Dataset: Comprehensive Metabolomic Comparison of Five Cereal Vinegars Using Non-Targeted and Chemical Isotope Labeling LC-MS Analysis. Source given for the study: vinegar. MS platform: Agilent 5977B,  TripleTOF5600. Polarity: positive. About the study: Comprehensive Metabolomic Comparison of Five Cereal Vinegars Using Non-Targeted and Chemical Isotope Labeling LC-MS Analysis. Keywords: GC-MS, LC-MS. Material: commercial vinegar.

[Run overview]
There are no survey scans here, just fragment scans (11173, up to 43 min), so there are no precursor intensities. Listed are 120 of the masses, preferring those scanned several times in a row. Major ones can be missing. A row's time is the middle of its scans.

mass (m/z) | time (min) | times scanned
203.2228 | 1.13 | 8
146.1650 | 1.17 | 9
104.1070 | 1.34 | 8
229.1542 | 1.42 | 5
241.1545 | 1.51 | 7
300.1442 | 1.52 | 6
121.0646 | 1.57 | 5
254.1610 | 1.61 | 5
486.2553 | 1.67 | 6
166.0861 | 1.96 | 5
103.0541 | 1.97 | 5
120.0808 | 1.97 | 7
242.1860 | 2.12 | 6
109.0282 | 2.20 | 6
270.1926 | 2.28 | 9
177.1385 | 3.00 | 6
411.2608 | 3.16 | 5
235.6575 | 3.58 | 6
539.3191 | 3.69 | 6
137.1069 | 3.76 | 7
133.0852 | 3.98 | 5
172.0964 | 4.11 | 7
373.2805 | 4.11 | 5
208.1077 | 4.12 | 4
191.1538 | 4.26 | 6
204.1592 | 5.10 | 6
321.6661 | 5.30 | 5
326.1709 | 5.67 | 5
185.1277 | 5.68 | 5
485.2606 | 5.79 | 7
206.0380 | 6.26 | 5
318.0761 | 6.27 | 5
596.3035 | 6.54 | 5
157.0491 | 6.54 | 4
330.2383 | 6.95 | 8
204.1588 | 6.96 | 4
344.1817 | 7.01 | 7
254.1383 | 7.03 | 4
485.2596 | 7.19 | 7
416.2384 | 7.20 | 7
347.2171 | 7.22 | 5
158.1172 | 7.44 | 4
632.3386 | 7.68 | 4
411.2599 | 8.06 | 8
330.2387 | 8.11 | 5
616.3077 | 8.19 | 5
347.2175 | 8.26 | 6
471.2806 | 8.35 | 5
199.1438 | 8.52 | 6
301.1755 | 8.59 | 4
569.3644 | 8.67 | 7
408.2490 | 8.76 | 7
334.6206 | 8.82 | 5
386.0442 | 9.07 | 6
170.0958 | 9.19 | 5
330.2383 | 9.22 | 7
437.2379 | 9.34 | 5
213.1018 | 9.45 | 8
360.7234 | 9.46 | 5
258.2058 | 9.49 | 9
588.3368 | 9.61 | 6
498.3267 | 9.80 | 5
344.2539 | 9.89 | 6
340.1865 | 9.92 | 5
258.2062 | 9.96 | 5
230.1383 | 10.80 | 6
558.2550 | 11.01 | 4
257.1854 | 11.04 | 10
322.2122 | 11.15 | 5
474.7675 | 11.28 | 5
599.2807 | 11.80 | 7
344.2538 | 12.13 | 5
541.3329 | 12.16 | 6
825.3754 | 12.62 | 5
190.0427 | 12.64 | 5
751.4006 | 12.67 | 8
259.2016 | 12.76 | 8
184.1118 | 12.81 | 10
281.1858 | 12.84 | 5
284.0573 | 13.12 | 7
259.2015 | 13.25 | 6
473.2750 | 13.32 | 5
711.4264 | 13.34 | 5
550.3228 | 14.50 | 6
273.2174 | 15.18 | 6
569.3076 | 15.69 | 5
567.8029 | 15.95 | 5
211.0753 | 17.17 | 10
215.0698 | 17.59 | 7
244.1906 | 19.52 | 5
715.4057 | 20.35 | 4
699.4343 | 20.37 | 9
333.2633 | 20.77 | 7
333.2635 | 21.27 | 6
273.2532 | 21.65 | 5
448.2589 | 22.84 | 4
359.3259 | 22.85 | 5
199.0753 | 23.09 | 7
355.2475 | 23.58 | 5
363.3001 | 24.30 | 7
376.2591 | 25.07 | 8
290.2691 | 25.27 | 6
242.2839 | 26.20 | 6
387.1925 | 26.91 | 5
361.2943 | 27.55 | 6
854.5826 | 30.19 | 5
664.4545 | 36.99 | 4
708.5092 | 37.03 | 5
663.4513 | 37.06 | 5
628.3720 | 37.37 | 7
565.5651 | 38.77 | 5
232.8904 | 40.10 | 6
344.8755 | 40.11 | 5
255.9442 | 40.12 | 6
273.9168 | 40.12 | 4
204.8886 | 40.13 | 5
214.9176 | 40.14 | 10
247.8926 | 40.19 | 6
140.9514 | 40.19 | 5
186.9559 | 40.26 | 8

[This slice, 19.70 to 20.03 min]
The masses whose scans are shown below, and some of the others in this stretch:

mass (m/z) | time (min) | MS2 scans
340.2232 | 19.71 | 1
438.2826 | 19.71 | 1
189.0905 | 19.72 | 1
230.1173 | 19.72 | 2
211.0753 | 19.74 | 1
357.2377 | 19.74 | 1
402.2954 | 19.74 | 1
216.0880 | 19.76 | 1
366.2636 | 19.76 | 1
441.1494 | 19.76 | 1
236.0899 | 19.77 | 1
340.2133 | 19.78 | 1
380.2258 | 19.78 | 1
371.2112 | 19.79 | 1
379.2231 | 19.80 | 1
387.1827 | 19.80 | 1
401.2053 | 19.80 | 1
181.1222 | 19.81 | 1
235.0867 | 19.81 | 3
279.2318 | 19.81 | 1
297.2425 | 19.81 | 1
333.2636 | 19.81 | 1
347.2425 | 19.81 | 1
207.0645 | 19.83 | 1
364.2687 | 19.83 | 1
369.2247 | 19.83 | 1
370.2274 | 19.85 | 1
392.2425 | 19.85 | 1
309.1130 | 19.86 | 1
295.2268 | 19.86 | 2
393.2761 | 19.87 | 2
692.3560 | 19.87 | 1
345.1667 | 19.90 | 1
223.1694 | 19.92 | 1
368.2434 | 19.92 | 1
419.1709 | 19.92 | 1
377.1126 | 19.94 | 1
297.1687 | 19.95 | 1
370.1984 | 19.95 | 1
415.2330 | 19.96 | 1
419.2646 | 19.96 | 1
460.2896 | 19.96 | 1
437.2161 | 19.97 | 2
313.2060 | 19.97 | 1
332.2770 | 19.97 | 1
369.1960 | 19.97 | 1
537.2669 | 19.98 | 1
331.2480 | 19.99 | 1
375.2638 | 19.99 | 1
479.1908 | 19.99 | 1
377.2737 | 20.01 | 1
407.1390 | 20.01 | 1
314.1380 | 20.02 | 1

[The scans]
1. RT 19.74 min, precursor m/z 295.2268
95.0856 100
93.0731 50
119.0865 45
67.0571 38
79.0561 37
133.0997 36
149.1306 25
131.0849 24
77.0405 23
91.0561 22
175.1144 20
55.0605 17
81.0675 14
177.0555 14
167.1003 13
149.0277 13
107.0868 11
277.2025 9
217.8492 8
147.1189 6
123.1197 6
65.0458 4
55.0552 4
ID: Composition C18H31O3+; not identified further. Much of the strong signal is not assigned to this ion.

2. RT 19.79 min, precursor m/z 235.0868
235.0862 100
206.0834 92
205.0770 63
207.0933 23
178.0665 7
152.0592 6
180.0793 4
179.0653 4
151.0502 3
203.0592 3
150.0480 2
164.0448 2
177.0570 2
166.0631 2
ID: C15H11N2O+; most likely C15H10N2O as [M+H]+. No structure assigned.
Possible structures for C15H10N2O [M+H]+ (probability): 1-(furan-3-yl)-9H-pyrido[3,4-b]indole, c1ccc2c(c1)[nH]c1c(-c3ccoc3)nccc12 8%; 2,10-dihydropyrrolo[2,3-a]carbazole-3-carbaldehyde, O=CC1=c2ccc3c([nH]c4ccccc43)c2=NC1 4%; 1-(furan-2-yl)-9H-pyrido[3,4-b]indole, c1coc(-c2nccc3c2[nH]c2ccccc23)c1 4%; other 84%
Annotated peaks: 178.0665 C13H8N+; 205.0770 C14H9N2+; 206.0834 C14H10N2+•; 207.0933 C14H11N2+; 235.0862 C15H11N2O+ (precursor)

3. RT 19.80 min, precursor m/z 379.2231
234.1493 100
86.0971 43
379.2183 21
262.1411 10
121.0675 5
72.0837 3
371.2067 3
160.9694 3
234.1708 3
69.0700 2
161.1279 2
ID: C20H31N2O5+; most likely C20H30N2O5 as [M+H]+. No structure assigned.
Annotated peaks: 86.0971 C5H12N+; 234.1493 C14H20NO2+

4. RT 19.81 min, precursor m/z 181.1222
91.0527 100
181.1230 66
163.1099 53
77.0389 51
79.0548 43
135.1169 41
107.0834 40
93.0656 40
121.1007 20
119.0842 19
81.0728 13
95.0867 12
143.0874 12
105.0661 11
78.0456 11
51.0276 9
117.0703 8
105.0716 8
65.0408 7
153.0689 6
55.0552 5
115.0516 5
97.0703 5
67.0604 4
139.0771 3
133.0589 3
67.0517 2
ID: C11H17O2+; most likely C11H16O2 as [M+H]+. No structure assigned.

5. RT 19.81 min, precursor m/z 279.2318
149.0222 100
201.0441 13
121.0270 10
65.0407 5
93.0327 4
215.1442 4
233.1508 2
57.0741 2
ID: Best ion formula, uncertain: C18H31O2+. The call may need more than this one scan. Much of the strong signal is not assigned to this ion.

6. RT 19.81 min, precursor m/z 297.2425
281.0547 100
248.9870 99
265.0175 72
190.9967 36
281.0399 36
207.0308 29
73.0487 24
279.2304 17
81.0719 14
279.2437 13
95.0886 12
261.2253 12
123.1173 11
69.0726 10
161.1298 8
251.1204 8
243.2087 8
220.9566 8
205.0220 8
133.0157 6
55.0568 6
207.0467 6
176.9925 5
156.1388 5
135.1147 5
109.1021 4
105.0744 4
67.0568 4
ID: Likely siloxane background ion.

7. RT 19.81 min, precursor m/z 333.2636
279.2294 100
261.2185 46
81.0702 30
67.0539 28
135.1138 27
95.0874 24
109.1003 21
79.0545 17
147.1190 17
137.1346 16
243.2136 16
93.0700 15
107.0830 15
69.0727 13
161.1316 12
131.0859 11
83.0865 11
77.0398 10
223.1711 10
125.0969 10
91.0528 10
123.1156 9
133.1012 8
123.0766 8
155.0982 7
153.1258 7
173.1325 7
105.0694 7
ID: Small ions: 133.1012 C10H13+, 131.0859 C10H11+, 125.0969 C8H13O+, 93.0700 C7H9+, 83.0865 C6H11+, 81.0702 C6H9+, 79.0545 C6H7+, 77.0398 C6H5+, 67.0539 C5H7+. Formula: undetermined. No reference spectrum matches.

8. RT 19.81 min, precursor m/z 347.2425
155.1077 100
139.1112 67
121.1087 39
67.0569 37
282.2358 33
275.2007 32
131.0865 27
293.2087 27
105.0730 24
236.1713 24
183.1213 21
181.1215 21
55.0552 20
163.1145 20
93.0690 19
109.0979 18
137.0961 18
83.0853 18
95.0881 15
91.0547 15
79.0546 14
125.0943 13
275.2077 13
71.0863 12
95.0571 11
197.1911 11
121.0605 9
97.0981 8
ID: Best ion formula, uncertain: C18H35O6+.
Possible structures for C18H34O6 [M+H]+ (probability): Phloionic acid, O=C(O)CCCCCCCC(O)C(O)CCCCCCCC(=O)O 13%; CCCCCC(O)C(O)C1OC1C(O)CCCCCCCC(=O)O 8%; other 79%
Annotated peaks: 55.0552 C4H7+; 71.0863 C5H11+; 79.0546 C6H7+; 83.0853 C6H11+; 91.0547 C7H7+; 93.0690 C7H9+; 131.0865 C10H11+; 137.0961 C9H13O+; 139.1112 C9H15O+; 155.1077 C9H15O2+; 181.1215 C11H17O2+; 197.1911 C13H25O+; 275.2007 C18H27O2+

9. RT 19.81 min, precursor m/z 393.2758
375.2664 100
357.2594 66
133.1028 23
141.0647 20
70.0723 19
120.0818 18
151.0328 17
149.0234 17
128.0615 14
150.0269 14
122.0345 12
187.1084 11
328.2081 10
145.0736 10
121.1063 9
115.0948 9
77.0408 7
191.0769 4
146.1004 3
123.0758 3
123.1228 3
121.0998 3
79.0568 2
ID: Precursor loses H2O to 375.2664. Small ions: 122.0345 C5H4N3O+, 120.0818 C8H10N+. Commonly read as 120.0818 (phenylalanine immonium), though other structures fit. Formula: undetermined. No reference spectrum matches.

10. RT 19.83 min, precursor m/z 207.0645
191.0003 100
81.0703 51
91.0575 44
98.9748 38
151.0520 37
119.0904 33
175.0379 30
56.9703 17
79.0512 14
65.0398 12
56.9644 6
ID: Best ion formula, uncertain: C11H11O4+. The call may need more than this one scan.

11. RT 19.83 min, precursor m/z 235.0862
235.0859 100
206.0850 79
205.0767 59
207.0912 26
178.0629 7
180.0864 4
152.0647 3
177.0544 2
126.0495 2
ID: C15H11N2O+; most likely C15H10N2O as [M+H]+. No structure assigned.
Possible structures for C15H10N2O [M+H]+ (probability): 1-(furan-3-yl)-9H-pyrido[3,4-b]indole, c1ccc2c(c1)[nH]c1c(-c3ccoc3)nccc12 8%; 2,10-dihydropyrrolo[2,3-a]carbazole-3-carbaldehyde, O=CC1=c2ccc3c([nH]c4ccccc43)c2=NC1 4%; 1-(furan-2-yl)-9H-pyrido[3,4-b]indole, c1coc(-c2nccc3c2[nH]c2ccccc23)c1 4%; other 84%
Annotated peaks: 205.0767 C14H9N2+; 206.0850 C14H10N2+•; 235.0859 C15H11N2O+ (precursor)

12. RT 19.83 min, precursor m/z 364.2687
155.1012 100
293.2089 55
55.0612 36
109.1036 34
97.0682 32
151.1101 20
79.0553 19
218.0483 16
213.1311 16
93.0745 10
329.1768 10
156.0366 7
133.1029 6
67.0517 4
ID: Best ion formula, uncertain: C18H38NO6+. Much of the strong signal is not assigned to this ion.

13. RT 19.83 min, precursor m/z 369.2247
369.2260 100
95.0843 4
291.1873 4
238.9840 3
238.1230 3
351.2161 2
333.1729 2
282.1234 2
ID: Tentatively Sorbitan monolaurate, CCCCCCCCCCCC(=O)OCC(O)C1OCC(O)C1O or a related isomer (C18H34O6, [M+Na]+).

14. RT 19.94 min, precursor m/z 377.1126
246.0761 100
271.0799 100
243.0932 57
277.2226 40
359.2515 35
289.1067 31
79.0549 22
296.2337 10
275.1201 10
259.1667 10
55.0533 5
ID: Small ions: 79.0549 C6H7+. Formula candidates: C19H19F2N2O2S+ 0.30. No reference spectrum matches.

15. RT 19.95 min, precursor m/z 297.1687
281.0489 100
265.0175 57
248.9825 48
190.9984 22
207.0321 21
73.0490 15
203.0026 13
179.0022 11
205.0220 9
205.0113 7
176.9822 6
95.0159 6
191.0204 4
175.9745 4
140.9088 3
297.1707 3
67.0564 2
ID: Likely siloxane background ion.

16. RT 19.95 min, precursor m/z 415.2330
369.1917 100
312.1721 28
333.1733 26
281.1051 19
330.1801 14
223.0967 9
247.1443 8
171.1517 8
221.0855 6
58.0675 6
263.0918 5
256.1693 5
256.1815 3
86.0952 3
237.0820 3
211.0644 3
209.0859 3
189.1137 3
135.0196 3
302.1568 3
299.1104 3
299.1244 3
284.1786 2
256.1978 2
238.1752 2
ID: Best ion formula, uncertain: C22H31N4O4+.
Annotated peaks: 247.1443 C14H19N2O2+; 256.1693 C17H22NO+; 281.1051 C17H15NO3+•; 312.1721 C18H22N3O2+; 330.1801 C18H24N3O3+; 369.1917 C20H25N4O3+

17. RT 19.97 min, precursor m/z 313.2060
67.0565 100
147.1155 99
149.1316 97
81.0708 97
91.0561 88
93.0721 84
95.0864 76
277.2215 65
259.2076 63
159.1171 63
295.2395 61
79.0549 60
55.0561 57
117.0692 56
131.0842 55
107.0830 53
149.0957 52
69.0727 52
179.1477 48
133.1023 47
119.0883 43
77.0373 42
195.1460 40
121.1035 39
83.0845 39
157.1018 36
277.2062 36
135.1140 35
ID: Small ions: 133.1023 C10H13+, 95.0864 C7H11+, 83.0845 C6H11+, 81.0708 C6H9+, 79.0549 C6H7+. Formula: undetermined. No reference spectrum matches.

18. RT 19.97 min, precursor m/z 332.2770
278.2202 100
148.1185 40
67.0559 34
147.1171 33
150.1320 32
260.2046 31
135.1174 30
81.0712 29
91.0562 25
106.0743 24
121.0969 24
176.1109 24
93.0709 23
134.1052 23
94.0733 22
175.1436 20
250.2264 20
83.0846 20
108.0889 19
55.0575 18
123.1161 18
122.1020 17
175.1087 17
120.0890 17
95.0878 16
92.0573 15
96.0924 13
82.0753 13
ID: Best ion formula, uncertain: C18H38NO4+. The call may need more than this one scan. Much of the strong signal is not assigned to this ion.

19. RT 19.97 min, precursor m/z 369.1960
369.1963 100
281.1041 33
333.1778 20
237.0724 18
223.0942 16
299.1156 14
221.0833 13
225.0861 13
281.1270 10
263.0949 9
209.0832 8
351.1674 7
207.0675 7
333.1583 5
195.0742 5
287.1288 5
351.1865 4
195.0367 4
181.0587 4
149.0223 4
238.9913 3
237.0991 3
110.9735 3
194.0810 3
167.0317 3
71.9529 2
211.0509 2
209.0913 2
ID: Precursor loses H2O to 351.1865, 2 H2O to 333.1778. Formula: undetermined. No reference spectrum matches.

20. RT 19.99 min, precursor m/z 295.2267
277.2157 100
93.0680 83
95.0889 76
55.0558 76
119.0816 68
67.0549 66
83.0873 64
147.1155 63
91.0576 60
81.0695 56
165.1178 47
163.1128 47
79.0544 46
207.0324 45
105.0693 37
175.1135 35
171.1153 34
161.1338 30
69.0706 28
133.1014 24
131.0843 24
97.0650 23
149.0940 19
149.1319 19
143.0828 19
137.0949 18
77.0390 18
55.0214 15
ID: Composition C18H31O3+; not identified further. Much of the strong signal is not assigned to this ion.

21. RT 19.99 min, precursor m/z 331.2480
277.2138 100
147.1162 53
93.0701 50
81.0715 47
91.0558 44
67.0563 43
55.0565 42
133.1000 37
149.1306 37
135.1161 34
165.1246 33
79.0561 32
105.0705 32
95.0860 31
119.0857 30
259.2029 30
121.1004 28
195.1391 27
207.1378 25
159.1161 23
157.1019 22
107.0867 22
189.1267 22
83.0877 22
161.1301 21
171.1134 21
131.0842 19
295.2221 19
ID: Small ions: 157.1019 C12H13+, 119.0857 C9H11+, 107.0867 C8H11+, 105.0705 C8H9+, 95.0860 C7H11+, 93.0701 C7H9+. Formula: undetermined. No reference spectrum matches.

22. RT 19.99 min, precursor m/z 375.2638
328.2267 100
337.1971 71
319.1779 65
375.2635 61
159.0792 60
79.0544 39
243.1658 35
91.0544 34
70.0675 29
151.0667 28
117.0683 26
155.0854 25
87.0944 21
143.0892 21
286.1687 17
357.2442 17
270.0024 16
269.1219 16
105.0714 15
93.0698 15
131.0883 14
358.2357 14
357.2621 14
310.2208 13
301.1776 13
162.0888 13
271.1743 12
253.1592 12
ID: Best ion formula, uncertain: C22H35N2O3+.

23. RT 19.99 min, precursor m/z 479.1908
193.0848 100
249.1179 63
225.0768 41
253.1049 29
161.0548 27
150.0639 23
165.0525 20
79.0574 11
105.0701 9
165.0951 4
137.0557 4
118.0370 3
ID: Small ions: 105.0701 C8H9+. Formula candidates: C25H27N4O6+ 0.09. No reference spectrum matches.

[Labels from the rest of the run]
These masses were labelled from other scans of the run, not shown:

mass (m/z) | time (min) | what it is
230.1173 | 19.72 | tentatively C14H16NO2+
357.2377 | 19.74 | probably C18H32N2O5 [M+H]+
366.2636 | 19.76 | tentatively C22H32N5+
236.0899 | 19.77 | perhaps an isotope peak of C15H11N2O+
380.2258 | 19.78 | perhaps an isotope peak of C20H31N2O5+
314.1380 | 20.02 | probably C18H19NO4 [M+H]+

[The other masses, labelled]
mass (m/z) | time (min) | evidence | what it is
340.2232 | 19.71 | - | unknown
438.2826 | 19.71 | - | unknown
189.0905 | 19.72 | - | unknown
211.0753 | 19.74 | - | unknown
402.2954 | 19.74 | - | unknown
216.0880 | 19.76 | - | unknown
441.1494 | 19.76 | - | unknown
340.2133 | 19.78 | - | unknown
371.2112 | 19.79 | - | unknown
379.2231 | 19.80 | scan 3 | probably C20H30N2O5 [M+H]+
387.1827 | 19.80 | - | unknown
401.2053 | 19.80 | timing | probably [M+Na]+ of the molecule that gives 379.2231 (C20H30N2O5)
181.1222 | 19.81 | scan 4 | probably C11H16O2 [M+H]+
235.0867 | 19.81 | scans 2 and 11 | probably C15H10N2O [M+H]+
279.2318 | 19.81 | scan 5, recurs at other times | tentatively C18H31O2+ (the spectrum may be mixed) (perhaps background, or a peak's tail)
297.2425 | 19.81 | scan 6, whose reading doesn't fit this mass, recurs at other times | unknown (perhaps background, or a peak's tail)
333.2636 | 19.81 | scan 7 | unknown
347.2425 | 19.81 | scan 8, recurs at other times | tentatively C18H35O6+ (perhaps background, or a peak's tail)
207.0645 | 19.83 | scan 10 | tentatively C11H11O4+
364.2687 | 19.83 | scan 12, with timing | probably [M+NH4]+ of the molecule that gives 369.2247 (tentatively Sorbitan monolaurate or an isomer), usually a lab contaminant
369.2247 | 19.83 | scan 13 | tentatively Sorbitan monolaurate or an isomer, C18H34O6 [M+Na]+, usually a lab contaminant
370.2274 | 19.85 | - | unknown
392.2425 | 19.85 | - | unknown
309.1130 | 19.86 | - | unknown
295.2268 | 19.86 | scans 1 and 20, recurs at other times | probably C18H31O3+ (the spectrum may be mixed) (perhaps background, or a peak's tail)
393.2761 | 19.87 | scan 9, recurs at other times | unknown (perhaps background, or a peak's tail)
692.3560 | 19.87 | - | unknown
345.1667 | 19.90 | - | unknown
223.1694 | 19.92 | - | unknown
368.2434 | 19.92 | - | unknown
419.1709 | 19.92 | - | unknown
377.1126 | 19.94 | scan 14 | unknown
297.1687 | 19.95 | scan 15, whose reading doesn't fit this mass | unknown
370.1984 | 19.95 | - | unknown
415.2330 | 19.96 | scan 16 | tentatively C22H31N4O4+
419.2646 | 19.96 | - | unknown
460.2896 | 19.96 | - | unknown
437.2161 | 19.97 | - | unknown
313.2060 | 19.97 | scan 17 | unknown
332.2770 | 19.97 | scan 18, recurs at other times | tentatively C18H38NO4+ (the spectrum may be mixed) (perhaps background, or a peak's tail)
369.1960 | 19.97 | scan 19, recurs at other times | unknown (perhaps background, or a peak's tail)
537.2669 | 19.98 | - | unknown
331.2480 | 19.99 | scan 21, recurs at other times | unknown (perhaps background, or a peak's tail)
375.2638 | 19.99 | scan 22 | tentatively C22H35N2O3+
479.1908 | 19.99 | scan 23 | unknown
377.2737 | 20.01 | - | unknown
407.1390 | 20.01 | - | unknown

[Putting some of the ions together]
- At 19.80 min, 2 masses probably come from one molecule, C20H30N2O5: 379.2231 [M+H]+ and 401.2053 [M+Na]+.
- At 19.83 min, 2 masses probably come from one molecule, tentatively Sorbitan monolaurate or an isomer (C18H34O6), usually a lab contaminant: 369.2247 [M+Na]+ and 364.2687 [M+NH4]+.